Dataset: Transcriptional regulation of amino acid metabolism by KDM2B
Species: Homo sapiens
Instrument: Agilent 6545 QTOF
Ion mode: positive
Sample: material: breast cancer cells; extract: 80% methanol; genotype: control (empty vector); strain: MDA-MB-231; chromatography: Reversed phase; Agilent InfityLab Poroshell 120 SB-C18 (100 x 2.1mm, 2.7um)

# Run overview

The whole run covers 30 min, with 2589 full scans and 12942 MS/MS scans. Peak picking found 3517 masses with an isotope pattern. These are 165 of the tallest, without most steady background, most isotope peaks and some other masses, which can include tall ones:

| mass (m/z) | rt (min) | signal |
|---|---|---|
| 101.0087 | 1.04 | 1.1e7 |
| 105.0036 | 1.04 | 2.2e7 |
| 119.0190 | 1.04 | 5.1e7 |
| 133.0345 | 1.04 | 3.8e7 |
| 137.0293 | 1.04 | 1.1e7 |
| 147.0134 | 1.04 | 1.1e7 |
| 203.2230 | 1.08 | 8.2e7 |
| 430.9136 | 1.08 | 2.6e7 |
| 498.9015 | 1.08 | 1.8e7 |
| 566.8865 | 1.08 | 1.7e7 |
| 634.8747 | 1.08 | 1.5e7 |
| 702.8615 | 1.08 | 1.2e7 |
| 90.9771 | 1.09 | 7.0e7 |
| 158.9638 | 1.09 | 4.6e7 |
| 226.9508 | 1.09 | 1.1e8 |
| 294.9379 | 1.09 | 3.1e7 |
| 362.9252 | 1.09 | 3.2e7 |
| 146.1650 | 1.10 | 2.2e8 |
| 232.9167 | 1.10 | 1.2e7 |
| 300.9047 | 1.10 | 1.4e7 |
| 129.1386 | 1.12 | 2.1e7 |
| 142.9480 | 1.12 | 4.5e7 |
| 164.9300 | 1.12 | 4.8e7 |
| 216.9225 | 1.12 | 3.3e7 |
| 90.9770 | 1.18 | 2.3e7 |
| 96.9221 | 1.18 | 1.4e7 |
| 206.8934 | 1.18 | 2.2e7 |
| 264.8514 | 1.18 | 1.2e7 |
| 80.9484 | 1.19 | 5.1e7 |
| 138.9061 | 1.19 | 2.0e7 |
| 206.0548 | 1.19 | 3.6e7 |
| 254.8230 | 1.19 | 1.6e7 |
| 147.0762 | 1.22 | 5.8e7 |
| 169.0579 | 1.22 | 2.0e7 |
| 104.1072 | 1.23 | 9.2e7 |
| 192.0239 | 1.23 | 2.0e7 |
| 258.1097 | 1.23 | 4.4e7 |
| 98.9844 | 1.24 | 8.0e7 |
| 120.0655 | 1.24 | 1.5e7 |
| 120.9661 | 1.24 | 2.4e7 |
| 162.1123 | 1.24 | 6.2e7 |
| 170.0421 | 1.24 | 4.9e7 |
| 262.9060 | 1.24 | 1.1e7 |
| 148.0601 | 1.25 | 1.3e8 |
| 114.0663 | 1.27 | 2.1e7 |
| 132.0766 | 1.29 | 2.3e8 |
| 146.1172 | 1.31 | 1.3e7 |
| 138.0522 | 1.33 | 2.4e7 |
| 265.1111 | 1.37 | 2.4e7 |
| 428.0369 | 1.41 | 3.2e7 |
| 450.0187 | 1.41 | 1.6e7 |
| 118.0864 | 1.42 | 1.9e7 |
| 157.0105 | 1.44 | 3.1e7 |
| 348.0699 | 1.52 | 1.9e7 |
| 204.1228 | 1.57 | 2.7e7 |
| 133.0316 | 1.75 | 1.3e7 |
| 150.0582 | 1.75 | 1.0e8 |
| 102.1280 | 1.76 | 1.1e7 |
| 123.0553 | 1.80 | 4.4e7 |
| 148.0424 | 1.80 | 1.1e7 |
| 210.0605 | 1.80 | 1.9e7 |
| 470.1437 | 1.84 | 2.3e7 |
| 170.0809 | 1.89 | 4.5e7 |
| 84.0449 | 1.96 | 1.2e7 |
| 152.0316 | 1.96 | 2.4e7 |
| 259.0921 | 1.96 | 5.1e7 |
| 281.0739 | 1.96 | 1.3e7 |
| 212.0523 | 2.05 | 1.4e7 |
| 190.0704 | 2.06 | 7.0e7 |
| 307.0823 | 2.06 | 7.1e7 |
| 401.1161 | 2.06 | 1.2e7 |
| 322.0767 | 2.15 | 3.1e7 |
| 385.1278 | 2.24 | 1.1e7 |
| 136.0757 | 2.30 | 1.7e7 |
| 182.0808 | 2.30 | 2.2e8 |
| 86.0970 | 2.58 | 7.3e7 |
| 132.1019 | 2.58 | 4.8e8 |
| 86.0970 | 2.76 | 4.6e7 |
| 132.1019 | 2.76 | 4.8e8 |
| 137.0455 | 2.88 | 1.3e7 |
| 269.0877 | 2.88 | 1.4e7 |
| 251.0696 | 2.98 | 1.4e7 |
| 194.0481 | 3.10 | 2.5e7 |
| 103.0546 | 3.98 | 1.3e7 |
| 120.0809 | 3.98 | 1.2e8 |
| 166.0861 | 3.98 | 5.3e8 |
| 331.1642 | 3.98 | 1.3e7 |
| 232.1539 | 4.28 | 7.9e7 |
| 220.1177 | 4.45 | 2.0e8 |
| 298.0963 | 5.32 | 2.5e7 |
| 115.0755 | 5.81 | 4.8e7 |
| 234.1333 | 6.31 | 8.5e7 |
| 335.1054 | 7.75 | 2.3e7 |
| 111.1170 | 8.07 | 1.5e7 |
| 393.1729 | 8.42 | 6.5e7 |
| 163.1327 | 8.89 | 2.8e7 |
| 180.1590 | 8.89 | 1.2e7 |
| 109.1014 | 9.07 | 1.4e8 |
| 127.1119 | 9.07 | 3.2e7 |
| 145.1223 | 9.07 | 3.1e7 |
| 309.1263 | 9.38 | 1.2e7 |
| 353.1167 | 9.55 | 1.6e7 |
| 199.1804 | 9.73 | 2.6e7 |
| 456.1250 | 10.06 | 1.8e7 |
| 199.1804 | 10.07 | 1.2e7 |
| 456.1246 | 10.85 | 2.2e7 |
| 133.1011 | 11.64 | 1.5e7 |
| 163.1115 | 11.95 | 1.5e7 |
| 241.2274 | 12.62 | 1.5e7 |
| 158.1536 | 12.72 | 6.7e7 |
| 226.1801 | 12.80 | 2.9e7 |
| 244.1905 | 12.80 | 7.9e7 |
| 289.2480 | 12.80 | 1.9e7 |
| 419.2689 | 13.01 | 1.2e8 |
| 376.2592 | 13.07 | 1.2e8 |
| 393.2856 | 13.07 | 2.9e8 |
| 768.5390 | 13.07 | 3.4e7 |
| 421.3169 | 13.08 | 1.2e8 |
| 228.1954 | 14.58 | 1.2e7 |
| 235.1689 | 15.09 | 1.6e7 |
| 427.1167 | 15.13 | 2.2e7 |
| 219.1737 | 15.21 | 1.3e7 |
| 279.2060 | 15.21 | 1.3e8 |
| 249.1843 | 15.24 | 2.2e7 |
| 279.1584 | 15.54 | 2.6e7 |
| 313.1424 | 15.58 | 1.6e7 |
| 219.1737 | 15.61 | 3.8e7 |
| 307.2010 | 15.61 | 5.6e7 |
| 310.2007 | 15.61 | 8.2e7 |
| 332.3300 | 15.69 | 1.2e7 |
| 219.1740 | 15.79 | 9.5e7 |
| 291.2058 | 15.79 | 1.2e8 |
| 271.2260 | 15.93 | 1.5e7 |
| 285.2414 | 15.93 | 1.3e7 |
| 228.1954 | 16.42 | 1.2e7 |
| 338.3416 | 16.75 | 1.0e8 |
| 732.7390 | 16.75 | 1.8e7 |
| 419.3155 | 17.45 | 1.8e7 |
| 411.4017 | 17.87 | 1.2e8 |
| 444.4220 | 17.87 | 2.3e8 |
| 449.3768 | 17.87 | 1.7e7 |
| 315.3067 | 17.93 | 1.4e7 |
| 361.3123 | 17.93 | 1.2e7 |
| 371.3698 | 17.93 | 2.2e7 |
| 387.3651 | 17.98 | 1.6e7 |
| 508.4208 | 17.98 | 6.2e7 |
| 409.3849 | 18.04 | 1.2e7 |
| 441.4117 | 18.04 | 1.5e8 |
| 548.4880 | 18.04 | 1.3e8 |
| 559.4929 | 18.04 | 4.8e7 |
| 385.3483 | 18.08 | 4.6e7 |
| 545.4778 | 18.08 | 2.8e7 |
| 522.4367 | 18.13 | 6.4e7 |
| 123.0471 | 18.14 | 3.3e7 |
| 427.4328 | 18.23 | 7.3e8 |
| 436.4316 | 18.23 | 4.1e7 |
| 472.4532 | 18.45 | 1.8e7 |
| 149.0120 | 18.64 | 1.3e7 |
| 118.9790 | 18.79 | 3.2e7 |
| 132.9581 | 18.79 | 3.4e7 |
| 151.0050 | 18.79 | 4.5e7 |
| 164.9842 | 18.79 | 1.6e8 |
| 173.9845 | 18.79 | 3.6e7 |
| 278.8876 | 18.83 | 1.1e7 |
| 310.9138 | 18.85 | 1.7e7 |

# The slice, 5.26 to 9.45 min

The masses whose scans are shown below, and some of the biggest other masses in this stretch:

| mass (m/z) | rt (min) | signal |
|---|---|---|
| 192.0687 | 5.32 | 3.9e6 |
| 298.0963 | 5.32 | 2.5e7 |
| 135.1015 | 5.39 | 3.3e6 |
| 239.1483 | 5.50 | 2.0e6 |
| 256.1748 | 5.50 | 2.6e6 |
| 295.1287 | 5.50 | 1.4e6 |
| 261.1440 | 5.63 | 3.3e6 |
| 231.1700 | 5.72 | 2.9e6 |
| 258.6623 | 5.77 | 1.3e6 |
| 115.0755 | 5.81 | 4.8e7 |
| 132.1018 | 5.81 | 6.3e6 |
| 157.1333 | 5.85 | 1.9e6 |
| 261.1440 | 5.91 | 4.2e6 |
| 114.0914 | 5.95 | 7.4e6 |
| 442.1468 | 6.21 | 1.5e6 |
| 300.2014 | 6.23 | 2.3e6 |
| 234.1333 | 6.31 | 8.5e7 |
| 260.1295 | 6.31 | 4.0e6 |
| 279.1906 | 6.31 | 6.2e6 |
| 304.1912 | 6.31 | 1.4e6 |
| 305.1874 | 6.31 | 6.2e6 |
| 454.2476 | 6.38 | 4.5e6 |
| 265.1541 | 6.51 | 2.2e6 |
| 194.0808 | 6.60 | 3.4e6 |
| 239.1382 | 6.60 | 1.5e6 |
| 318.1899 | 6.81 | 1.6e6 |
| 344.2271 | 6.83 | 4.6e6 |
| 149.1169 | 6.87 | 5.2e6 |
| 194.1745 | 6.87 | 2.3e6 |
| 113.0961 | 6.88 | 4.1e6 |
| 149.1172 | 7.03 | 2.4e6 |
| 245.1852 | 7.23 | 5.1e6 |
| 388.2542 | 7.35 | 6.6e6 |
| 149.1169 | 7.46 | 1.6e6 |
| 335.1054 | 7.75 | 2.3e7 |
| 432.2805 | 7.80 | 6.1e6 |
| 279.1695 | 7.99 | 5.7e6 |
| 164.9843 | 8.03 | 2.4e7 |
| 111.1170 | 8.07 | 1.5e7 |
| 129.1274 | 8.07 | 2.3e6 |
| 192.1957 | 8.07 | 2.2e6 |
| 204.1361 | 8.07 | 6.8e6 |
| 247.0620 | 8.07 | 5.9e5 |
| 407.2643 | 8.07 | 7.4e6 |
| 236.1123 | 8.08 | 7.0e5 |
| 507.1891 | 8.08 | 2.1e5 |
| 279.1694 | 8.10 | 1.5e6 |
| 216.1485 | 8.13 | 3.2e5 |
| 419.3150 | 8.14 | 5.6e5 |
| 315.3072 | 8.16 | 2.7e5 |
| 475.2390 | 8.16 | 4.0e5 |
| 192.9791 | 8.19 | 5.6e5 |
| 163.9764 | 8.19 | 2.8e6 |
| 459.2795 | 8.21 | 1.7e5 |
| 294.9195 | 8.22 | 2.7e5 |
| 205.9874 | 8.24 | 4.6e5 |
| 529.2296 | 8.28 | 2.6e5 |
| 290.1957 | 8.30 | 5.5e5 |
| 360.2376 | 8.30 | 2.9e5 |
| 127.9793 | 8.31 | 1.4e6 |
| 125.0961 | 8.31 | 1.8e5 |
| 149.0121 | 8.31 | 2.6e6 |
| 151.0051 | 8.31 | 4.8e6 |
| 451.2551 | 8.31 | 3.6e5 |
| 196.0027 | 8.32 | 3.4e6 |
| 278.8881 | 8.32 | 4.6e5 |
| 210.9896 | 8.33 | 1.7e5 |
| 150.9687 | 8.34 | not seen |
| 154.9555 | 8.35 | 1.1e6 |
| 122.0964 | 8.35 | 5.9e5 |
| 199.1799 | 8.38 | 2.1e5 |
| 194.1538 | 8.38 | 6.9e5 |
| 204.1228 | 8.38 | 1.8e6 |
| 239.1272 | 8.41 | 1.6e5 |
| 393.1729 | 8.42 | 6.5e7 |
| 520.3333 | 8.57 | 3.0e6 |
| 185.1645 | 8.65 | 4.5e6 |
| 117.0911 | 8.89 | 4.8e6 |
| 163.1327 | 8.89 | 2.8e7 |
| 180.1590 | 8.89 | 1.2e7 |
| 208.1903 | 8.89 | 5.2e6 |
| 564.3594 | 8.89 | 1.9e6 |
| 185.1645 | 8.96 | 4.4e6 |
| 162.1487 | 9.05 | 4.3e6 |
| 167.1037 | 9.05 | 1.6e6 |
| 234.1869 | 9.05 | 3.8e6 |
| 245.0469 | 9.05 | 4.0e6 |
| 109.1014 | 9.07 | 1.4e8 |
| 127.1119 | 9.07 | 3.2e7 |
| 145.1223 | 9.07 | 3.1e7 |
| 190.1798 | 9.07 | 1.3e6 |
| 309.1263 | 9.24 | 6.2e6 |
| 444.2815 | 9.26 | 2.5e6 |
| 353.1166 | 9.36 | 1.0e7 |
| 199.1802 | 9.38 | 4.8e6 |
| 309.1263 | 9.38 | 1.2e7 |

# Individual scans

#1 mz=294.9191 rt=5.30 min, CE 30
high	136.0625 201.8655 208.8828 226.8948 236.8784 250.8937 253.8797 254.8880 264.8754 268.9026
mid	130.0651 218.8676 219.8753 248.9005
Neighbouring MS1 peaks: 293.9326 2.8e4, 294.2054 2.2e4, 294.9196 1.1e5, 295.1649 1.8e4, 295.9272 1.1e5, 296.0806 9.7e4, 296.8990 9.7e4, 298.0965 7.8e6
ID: Likely inorganic or metal-containing ion. (p = 0.80)

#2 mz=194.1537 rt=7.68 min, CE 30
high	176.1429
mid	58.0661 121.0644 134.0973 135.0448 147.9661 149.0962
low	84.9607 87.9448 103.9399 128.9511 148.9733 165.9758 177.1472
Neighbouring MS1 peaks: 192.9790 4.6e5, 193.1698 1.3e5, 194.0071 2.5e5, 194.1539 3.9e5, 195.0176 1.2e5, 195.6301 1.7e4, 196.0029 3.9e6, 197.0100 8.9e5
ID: Assigned ions: 149.0962 C10H13O+, 134.0973 C9H12N+, 121.0644 C8H9O+, 58.0661 C3H8N+. Ion C12H20NO+, likely [M+H]+ of C12H19NO; structure open.

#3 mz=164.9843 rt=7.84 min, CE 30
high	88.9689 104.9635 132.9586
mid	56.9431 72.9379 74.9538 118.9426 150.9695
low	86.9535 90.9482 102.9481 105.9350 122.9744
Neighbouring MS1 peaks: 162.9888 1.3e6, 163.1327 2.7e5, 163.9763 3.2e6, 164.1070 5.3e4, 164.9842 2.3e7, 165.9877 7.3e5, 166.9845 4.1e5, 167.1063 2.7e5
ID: Likely inorganic or metal-containing ion. (p = 0.80)

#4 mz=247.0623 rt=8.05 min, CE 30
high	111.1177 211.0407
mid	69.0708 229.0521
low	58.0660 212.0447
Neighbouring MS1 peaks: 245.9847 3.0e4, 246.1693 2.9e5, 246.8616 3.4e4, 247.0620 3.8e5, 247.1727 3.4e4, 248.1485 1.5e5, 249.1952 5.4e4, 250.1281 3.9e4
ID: Neutral losses: H2O to 229.0521.

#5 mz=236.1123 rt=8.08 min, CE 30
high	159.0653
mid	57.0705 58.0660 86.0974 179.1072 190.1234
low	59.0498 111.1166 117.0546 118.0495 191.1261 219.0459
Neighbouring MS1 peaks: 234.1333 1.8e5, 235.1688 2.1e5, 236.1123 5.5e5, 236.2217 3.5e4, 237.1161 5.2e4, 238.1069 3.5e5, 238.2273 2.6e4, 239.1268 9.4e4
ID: Assigned ions: 159.0653 C7H11O4+, 111.1166 C8H15+, 57.0705 C4H9+. Ion formula C9H18NO6+; adduct and structure open. (p = 0.94)

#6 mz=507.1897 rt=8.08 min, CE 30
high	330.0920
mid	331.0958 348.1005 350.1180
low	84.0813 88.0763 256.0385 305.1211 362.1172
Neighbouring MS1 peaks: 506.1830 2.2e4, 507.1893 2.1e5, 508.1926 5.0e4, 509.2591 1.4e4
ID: Candidate ion formulas, none certain: C26H30F3N2O3S+, score 0.54. Top candidate: [M+H]+ of C26H29F3N2O3S. If C26H30F3N2O3S+: assigned ions: 305.1211 C17H21O3S+, 88.0763 C4H10NO+, 84.0813 C5H10N+.

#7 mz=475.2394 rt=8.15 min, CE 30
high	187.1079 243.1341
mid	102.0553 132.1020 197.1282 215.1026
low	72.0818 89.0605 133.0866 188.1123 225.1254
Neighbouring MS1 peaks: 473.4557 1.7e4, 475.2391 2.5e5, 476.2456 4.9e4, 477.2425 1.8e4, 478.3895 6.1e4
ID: Fragments: 243.1341 C11H19N2O4+, 215.1026 C9H15N2O4+, 187.1079 C8H15N2O3+. Ion formula C20H35N4O9+; adduct and structure open. (p = 0.98) Likely class: Polypeptides.

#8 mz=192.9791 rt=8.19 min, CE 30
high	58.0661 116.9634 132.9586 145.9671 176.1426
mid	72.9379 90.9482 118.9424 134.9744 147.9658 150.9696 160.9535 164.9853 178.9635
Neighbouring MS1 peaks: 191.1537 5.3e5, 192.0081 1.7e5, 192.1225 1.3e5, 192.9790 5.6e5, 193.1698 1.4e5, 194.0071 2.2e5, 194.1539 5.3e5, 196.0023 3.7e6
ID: Likely inorganic or metal-containing ion. (p = 0.80)

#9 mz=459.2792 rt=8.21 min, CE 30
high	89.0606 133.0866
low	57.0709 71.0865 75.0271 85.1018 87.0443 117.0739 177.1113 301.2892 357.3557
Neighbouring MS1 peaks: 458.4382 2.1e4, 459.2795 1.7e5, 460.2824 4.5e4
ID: Assigned product ions: 133.0866 C6H13O3+, 89.0606 C4H9O2+, 87.0443 C4H7O2+, 85.1018 C6H13+, 71.0865 C5H11+, 57.0709 C4H9+. Likely decaethylene glycol, OCCOCCOCCOCCOCCOCCOCCOCCOCCOCCO (C20H42O11, [M+H]+). (p = 0.87). Likely class: Organooxygen compounds.
Chance of each structure for C20H42O11 [M+H]+:
  decaethylene glycol, OCCOCCOCCOCCOCCOCCOCCOCCOCCOCCO 87%
  none of these 13%

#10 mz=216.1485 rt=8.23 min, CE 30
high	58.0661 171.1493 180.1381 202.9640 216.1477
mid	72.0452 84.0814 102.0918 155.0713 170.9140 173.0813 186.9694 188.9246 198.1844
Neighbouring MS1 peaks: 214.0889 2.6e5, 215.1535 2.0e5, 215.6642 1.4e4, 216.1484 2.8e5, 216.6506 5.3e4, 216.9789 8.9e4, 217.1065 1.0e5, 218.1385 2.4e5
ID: By mass alone: 84.0814 C5H10N+.

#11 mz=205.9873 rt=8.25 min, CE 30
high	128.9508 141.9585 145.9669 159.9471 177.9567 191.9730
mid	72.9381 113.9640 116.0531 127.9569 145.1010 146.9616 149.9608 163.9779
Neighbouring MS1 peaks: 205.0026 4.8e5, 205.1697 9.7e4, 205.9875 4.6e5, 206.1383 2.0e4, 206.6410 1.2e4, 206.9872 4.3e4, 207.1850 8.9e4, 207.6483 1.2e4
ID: Likely inorganic or metal-containing ion. (p = 0.80)

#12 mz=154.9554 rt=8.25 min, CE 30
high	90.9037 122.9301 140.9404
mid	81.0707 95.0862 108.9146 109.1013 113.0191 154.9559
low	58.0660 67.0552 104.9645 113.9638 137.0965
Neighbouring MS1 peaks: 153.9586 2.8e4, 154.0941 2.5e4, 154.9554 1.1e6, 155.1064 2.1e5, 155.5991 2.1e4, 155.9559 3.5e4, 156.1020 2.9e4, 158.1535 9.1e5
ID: Neutral losses: CH4O to 122.9301, C2H6O to 108.9146.

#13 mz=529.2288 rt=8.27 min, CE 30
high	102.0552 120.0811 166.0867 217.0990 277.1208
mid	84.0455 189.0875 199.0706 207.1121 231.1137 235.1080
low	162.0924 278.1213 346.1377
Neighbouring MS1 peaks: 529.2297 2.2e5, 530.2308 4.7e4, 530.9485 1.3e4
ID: Ion C26H33N4O8+, likely [M+H]+ of C26H32N4O8; structure open. (p = 0.96). Likely class: Polypeptides.
Chance of each structure for C26H32N4O8 [M+H]+:
  NC(Cc1ccccc1)C(=O)NC(CO)C(=O)NC(CCC(=O)O)C(=O)NC(Cc1ccccc1)C(=O)O (in silico) 7%
  NC(CCC(=O)O)C(=O)NC(Cc1ccccc1)C(=O)NC(CO)C(=O)NC(Cc1ccccc1)C(=O)O (in silico) 4%
  NC(Cc1ccccc1)C(=O)NC(CCC(=O)O)C(=O)NC(CO)C(=O)NC(Cc1ccccc1)C(=O)O (in silico) 3%
  none of these 86%

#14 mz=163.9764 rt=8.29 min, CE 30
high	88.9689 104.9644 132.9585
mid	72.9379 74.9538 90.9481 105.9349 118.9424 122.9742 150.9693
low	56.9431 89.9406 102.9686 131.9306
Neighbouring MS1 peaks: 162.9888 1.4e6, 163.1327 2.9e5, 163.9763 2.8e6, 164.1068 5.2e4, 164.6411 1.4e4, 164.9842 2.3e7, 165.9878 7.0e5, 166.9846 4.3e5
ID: Likely inorganic or metal-containing ion. (p = 0.80)

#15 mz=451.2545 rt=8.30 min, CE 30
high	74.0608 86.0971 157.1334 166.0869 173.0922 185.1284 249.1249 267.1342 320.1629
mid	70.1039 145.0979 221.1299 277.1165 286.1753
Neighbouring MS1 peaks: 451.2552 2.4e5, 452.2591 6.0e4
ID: Assigned ions: 267.1342 C13H19N2O4+, 185.1284 C9H17N2O2+. Ion C22H35N4O6+, likely [M+H]+ of C22H34N4O6; structure open. (p = 1.00)

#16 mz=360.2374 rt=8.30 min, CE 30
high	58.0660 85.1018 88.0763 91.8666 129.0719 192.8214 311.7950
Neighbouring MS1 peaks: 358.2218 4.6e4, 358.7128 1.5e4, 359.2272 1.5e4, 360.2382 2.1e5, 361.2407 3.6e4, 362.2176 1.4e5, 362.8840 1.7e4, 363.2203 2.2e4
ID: Fragment formulas: 88.0763 C4H10NO+, 85.1018 C6H13+, 58.0660 C3H8N+. Best ion formula, uncertain: C18H34NO6+. Some main peaks are unassigned, so the spectrum may be mixed.

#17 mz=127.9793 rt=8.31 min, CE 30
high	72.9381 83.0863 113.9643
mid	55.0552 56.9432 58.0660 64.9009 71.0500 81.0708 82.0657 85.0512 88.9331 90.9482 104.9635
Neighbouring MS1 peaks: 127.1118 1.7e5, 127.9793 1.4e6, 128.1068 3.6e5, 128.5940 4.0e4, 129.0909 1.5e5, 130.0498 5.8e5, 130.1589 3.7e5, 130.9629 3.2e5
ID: Likely inorganic or metal-containing ion. (p = 0.80)

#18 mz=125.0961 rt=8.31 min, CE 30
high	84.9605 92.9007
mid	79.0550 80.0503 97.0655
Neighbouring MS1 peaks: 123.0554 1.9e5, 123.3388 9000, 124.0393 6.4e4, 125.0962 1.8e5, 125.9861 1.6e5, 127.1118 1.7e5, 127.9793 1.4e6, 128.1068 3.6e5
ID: Ion formula C8H13O+; adduct and structure open. Possibly formed in the source.

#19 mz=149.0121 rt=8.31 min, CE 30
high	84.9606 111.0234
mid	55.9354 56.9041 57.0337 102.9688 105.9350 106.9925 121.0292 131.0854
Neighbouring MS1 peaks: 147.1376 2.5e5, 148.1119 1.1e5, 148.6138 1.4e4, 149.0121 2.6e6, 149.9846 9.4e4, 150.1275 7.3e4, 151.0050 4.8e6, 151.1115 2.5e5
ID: Likely inorganic or metal-containing ion. A better scan would help confirm this. (p = 0.78)

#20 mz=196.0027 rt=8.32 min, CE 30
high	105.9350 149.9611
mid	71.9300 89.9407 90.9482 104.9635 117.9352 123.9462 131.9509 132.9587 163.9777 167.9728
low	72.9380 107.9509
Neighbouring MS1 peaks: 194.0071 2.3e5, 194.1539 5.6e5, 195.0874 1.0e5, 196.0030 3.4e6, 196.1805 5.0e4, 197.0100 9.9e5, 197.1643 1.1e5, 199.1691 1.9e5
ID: Likely inorganic or metal-containing ion. (p = 0.80)

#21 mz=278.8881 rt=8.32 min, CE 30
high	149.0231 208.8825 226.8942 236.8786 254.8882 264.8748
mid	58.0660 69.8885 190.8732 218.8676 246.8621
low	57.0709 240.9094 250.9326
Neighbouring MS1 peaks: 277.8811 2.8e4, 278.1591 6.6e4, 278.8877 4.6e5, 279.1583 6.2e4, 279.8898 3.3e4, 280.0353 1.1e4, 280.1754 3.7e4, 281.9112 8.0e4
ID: Likely inorganic or metal-containing ion. (p = 0.80)

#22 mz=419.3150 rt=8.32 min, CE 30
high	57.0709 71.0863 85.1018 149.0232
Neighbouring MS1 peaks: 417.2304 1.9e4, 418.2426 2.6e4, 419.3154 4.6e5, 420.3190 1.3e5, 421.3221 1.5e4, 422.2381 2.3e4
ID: By mass alone: 85.1018 C6H13+, 71.0863 C5H11+.

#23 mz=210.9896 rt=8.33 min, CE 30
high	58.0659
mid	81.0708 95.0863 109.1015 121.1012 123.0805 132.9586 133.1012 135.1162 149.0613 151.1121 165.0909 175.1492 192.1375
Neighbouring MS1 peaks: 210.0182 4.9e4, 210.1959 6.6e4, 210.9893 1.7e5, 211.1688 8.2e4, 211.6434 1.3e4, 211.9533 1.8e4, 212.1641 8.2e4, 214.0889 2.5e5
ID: Not annotated.

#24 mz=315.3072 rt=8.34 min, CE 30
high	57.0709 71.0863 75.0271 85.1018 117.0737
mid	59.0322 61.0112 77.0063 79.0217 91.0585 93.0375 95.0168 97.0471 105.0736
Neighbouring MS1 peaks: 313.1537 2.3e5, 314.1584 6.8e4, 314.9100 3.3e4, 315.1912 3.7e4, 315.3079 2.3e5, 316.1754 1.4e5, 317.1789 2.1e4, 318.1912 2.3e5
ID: By mass alone: 85.1018 C6H13+, 71.0863 C5H11+.

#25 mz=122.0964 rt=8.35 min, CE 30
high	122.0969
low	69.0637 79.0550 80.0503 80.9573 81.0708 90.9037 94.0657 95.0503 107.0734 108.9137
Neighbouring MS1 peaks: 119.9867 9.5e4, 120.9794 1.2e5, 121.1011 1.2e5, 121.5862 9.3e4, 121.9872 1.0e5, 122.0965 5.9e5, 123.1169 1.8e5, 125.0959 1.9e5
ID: Fragments: 94.0657 C6H8N+, 81.0708 C6H9+, 80.0503 C5H6N+, 79.0550 C6H7+. Ion formula C8H12N+; adduct and structure open.

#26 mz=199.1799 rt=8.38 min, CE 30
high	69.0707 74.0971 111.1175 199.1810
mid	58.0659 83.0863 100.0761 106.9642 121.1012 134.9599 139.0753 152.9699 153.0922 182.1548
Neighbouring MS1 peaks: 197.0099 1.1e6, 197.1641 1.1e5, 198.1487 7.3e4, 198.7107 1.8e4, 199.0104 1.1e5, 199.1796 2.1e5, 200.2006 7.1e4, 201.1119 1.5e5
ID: Peaks explained: 111.1175 C8H15+, 100.0761 C5H10NO+, 83.0863 C6H11+, 74.0971 C4H12N+, 69.0707 C5H9+, 58.0659 C3H8N+. Ion C11H23N2O+, likely [M+H]+ of C11H22N2O; structure open. (p = 0.89).
Chance of each structure for C11H22N2O [M+H]+:
  3-cyclohexyl-1,1-diethylurea, CCN(CC)C(=O)NC1CCCCC1 16%
  none of these 84%

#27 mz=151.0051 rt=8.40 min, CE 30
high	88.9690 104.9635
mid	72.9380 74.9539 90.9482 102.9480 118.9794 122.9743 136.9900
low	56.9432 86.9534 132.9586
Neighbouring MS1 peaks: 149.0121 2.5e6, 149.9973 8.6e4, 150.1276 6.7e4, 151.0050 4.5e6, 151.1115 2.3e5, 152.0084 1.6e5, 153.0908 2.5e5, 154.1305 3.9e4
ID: Likely inorganic or metal-containing ion. (p = 0.80)

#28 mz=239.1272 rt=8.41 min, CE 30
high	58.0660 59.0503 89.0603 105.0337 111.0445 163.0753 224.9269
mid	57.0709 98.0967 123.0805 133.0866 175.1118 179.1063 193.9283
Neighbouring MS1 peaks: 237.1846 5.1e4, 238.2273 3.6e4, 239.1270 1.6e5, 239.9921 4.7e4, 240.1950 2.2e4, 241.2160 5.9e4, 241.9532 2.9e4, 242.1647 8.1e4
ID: Fragment formulas: 163.0753 C10H11O2+, 105.0337 C7H5O+, 89.0603 C4H9O2+. Best ion formula, uncertain: C13H19O4+. (p = 0.86).
Chance of each structure for C13H18O4 [M+H]+:
  2-(2-hydroxypropoxy)propyl benzoate, CC(O)COC(C)COC(=O)c1ccccc1 4%
  2-methoxyethyl 4-propan-2-yloxybenzoate, COCCOC(=O)c1ccc(OC(C)C)cc1 3%
  (2,4-dihydroxy-3-methylpentyl) benzoate, CC(O)C(C)C(O)COC(=O)c1ccccc1 3%
  none of these 90%

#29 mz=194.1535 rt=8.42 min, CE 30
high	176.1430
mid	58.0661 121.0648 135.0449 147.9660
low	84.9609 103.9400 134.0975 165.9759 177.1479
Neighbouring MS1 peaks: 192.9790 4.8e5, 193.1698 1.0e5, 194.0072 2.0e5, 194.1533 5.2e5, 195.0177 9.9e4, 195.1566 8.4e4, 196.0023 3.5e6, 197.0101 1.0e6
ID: Assigned ions: 134.0975 C9H12N+, 121.0648 C8H9O+, 58.0661 C3H8N+. Ion C12H20NO+, likely [M+H]+ of C12H19NO; structure open.

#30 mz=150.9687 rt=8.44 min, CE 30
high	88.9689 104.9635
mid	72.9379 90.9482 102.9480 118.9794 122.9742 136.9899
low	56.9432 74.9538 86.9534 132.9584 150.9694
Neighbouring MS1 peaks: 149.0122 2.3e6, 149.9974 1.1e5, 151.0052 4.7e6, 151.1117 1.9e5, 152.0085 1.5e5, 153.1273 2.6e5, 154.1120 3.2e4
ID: Likely inorganic or metal-containing ion. (p = 0.80)

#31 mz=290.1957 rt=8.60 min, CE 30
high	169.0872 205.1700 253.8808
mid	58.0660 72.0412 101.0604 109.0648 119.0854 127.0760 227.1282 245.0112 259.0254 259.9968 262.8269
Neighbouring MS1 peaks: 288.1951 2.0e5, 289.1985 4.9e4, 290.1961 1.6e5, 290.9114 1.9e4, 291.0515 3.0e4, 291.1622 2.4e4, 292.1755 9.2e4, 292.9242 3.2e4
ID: Best ion formula, uncertain: C14H28NO5+. A better scan would help confirm this. Some main peaks are unassigned, so the spectrum may be mixed.

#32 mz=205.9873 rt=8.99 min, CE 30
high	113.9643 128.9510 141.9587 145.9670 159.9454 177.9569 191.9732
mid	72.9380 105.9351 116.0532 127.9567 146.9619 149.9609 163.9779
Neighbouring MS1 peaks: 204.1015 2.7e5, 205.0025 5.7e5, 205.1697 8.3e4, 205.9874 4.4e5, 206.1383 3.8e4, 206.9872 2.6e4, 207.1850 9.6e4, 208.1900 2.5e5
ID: Likely inorganic or metal-containing ion. (p = 0.80)

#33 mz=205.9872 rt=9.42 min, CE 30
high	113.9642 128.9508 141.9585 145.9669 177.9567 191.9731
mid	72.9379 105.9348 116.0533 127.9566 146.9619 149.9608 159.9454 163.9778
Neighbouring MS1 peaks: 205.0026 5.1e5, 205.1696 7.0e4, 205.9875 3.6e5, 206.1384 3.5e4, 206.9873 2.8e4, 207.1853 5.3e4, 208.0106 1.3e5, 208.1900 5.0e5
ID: Likely inorganic or metal-containing ion. (p = 0.80)

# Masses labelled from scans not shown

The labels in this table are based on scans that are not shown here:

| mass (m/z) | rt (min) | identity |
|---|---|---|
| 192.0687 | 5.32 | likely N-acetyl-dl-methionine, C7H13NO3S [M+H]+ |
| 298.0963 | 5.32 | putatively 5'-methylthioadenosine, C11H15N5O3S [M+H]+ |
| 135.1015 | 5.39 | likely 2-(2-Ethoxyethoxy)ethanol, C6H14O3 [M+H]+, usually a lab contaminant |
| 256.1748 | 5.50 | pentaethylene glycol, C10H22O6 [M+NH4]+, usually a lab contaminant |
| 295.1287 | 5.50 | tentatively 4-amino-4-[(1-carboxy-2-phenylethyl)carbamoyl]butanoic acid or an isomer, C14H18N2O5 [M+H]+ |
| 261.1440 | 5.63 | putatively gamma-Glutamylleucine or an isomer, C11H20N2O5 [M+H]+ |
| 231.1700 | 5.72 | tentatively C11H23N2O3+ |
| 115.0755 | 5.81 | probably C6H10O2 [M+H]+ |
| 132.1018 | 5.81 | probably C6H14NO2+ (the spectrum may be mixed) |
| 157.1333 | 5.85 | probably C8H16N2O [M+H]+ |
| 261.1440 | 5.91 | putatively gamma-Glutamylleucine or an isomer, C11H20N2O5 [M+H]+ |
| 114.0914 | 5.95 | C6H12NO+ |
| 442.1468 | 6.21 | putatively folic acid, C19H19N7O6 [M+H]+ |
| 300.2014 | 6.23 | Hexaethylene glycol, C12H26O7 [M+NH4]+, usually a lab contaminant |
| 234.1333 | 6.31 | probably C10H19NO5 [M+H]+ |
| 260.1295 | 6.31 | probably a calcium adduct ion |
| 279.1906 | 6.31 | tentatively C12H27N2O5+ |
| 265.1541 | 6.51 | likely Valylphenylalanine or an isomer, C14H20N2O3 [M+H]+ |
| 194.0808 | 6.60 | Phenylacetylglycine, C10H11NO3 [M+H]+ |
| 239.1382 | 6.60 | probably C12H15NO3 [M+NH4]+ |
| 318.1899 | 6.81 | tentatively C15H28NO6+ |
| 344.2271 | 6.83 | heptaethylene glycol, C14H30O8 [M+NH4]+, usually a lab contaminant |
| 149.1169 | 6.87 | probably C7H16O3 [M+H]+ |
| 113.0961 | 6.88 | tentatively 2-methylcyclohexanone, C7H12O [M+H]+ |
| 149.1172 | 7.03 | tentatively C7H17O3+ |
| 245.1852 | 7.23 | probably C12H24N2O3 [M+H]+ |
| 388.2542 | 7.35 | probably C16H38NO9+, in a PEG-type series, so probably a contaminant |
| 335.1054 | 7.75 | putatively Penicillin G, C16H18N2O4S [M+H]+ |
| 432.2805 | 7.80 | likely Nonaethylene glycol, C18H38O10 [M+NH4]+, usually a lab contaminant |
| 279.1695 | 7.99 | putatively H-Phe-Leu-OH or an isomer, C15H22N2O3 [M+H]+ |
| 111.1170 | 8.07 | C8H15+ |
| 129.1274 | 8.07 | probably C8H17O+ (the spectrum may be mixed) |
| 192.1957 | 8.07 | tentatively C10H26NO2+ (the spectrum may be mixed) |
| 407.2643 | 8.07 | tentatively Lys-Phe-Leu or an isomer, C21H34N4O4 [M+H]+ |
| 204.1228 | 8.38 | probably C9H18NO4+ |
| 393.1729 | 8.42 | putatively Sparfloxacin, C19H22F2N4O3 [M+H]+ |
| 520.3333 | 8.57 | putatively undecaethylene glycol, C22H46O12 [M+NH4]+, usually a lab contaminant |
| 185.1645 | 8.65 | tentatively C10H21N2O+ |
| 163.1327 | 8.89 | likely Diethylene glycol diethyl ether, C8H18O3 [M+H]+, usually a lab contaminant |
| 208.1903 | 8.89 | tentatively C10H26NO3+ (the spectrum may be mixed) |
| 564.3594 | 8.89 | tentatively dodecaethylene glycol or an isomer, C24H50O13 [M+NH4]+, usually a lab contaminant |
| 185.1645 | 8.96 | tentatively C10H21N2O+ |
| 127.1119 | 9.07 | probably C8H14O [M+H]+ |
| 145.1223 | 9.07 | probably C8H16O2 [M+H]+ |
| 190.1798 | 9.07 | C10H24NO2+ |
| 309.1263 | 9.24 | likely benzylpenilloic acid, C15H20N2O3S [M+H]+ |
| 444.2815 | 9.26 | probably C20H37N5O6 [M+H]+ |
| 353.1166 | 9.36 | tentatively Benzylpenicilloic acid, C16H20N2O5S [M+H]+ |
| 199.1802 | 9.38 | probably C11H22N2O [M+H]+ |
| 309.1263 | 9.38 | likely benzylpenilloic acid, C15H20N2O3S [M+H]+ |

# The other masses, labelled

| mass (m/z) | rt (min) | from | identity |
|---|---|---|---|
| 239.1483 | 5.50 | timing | probably [M+H]+ of the molecule that gives 256.1748 (pentaethylene glycol), usually a lab contaminant |
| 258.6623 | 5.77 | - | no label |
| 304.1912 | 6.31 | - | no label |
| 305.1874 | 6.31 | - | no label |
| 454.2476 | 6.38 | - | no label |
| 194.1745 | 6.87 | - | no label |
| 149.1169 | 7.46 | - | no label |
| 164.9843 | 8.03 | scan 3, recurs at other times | probably an inorganic or metal-containing ion (perhaps background, or a peak's tail) |
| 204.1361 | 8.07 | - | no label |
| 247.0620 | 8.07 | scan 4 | no label |
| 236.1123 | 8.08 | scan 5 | C9H18NO6+ |
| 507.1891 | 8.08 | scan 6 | no label |
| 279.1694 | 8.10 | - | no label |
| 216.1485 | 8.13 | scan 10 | no label |
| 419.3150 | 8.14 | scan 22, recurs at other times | no label (perhaps background, or a peak's tail) |
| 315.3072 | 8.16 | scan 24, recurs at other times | no label (perhaps background, or a peak's tail) |
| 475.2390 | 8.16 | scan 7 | C20H35N4O9+ |
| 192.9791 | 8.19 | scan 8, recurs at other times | probably an inorganic or metal-containing ion (perhaps background, or a peak's tail) |
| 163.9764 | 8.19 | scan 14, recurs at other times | probably an inorganic or metal-containing ion (perhaps background, or a peak's tail) |
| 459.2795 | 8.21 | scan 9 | likely decaethylene glycol, C20H42O11 [M+H]+, usually a lab contaminant |
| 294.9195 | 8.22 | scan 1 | probably an inorganic or metal-containing ion |
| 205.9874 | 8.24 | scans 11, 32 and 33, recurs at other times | probably an inorganic or metal-containing ion (perhaps background, or a peak's tail) |
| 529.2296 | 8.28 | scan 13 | probably C26H32N4O8 [M+H]+ |
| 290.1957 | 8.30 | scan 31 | tentatively C14H28NO5+ (the spectrum may be mixed) |
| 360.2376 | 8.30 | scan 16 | tentatively C18H34NO6+ (the spectrum may be mixed) |
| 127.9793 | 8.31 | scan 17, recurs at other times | probably an inorganic or metal-containing ion (perhaps background, or a peak's tail) |
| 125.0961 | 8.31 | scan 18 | probably C8H13O+ |
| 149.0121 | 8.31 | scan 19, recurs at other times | probably an inorganic or metal-containing ion (perhaps background, or a peak's tail) |
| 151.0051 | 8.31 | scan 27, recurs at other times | probably an inorganic or metal-containing ion (perhaps background, or a peak's tail) |
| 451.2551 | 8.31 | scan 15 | probably C22H34N4O6 [M+H]+ |
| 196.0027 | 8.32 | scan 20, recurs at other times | probably an inorganic or metal-containing ion (perhaps background, or a peak's tail) |
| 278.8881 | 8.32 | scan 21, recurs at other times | probably an inorganic or metal-containing ion (perhaps background, or a peak's tail) |
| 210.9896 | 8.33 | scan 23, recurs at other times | no label (perhaps background, or a peak's tail) |
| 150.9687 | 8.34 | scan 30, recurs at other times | probably an inorganic or metal-containing ion (not in the survey scan, so doubtful) (perhaps background, or a peak's tail) |
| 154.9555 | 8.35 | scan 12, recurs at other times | no label (perhaps background, or a peak's tail) |
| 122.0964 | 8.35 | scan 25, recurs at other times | probably C8H12N+ (perhaps background, or a peak's tail) |
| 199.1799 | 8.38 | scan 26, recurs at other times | probably C11H22N2O [M+H]+ (perhaps background, or a peak's tail) |
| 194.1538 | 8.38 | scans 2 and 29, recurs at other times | probably C12H19NO [M+H]+ (perhaps background, or a peak's tail) |
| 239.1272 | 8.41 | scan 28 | tentatively C13H19O4+ |
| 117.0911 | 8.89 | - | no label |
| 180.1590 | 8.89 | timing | probably [M+NH4]+ of the molecule that gives 163.1327 (likely Diethylene glycol diethyl ether), usually a lab contaminant |
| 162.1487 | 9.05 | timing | probably [M+NH4]+ of the molecule that gives 145.1223 (C8H16O2) |
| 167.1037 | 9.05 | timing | probably [M+Na]+ of the molecule that gives 145.1223 (C8H16O2) |
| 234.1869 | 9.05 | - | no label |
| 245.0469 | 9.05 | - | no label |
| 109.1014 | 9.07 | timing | probably [M+H-2H2O]+ of the molecule that gives 145.1223 (C8H16O2) |

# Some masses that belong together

- At 5.50 min, 2 masses probably come from one molecule, pentaethylene glycol (C10H22O6), usually a lab contaminant: 256.1748 [M+NH4]+ and 239.1483 [M+H]+.
- At 8.89 min, 2 masses probably come from one molecule, likely Diethylene glycol diethyl ether (C8H18O3), usually a lab contaminant: 163.1327 [M+H]+ and 180.1590 [M+NH4]+.
- At 9.07 min, 4 masses probably come from one molecule, C8H16O2: 145.1223 [M+H]+, 167.1037 [M+Na]+, 162.1487 [M+NH4]+ and 109.1014 [M+H-2H2O]+.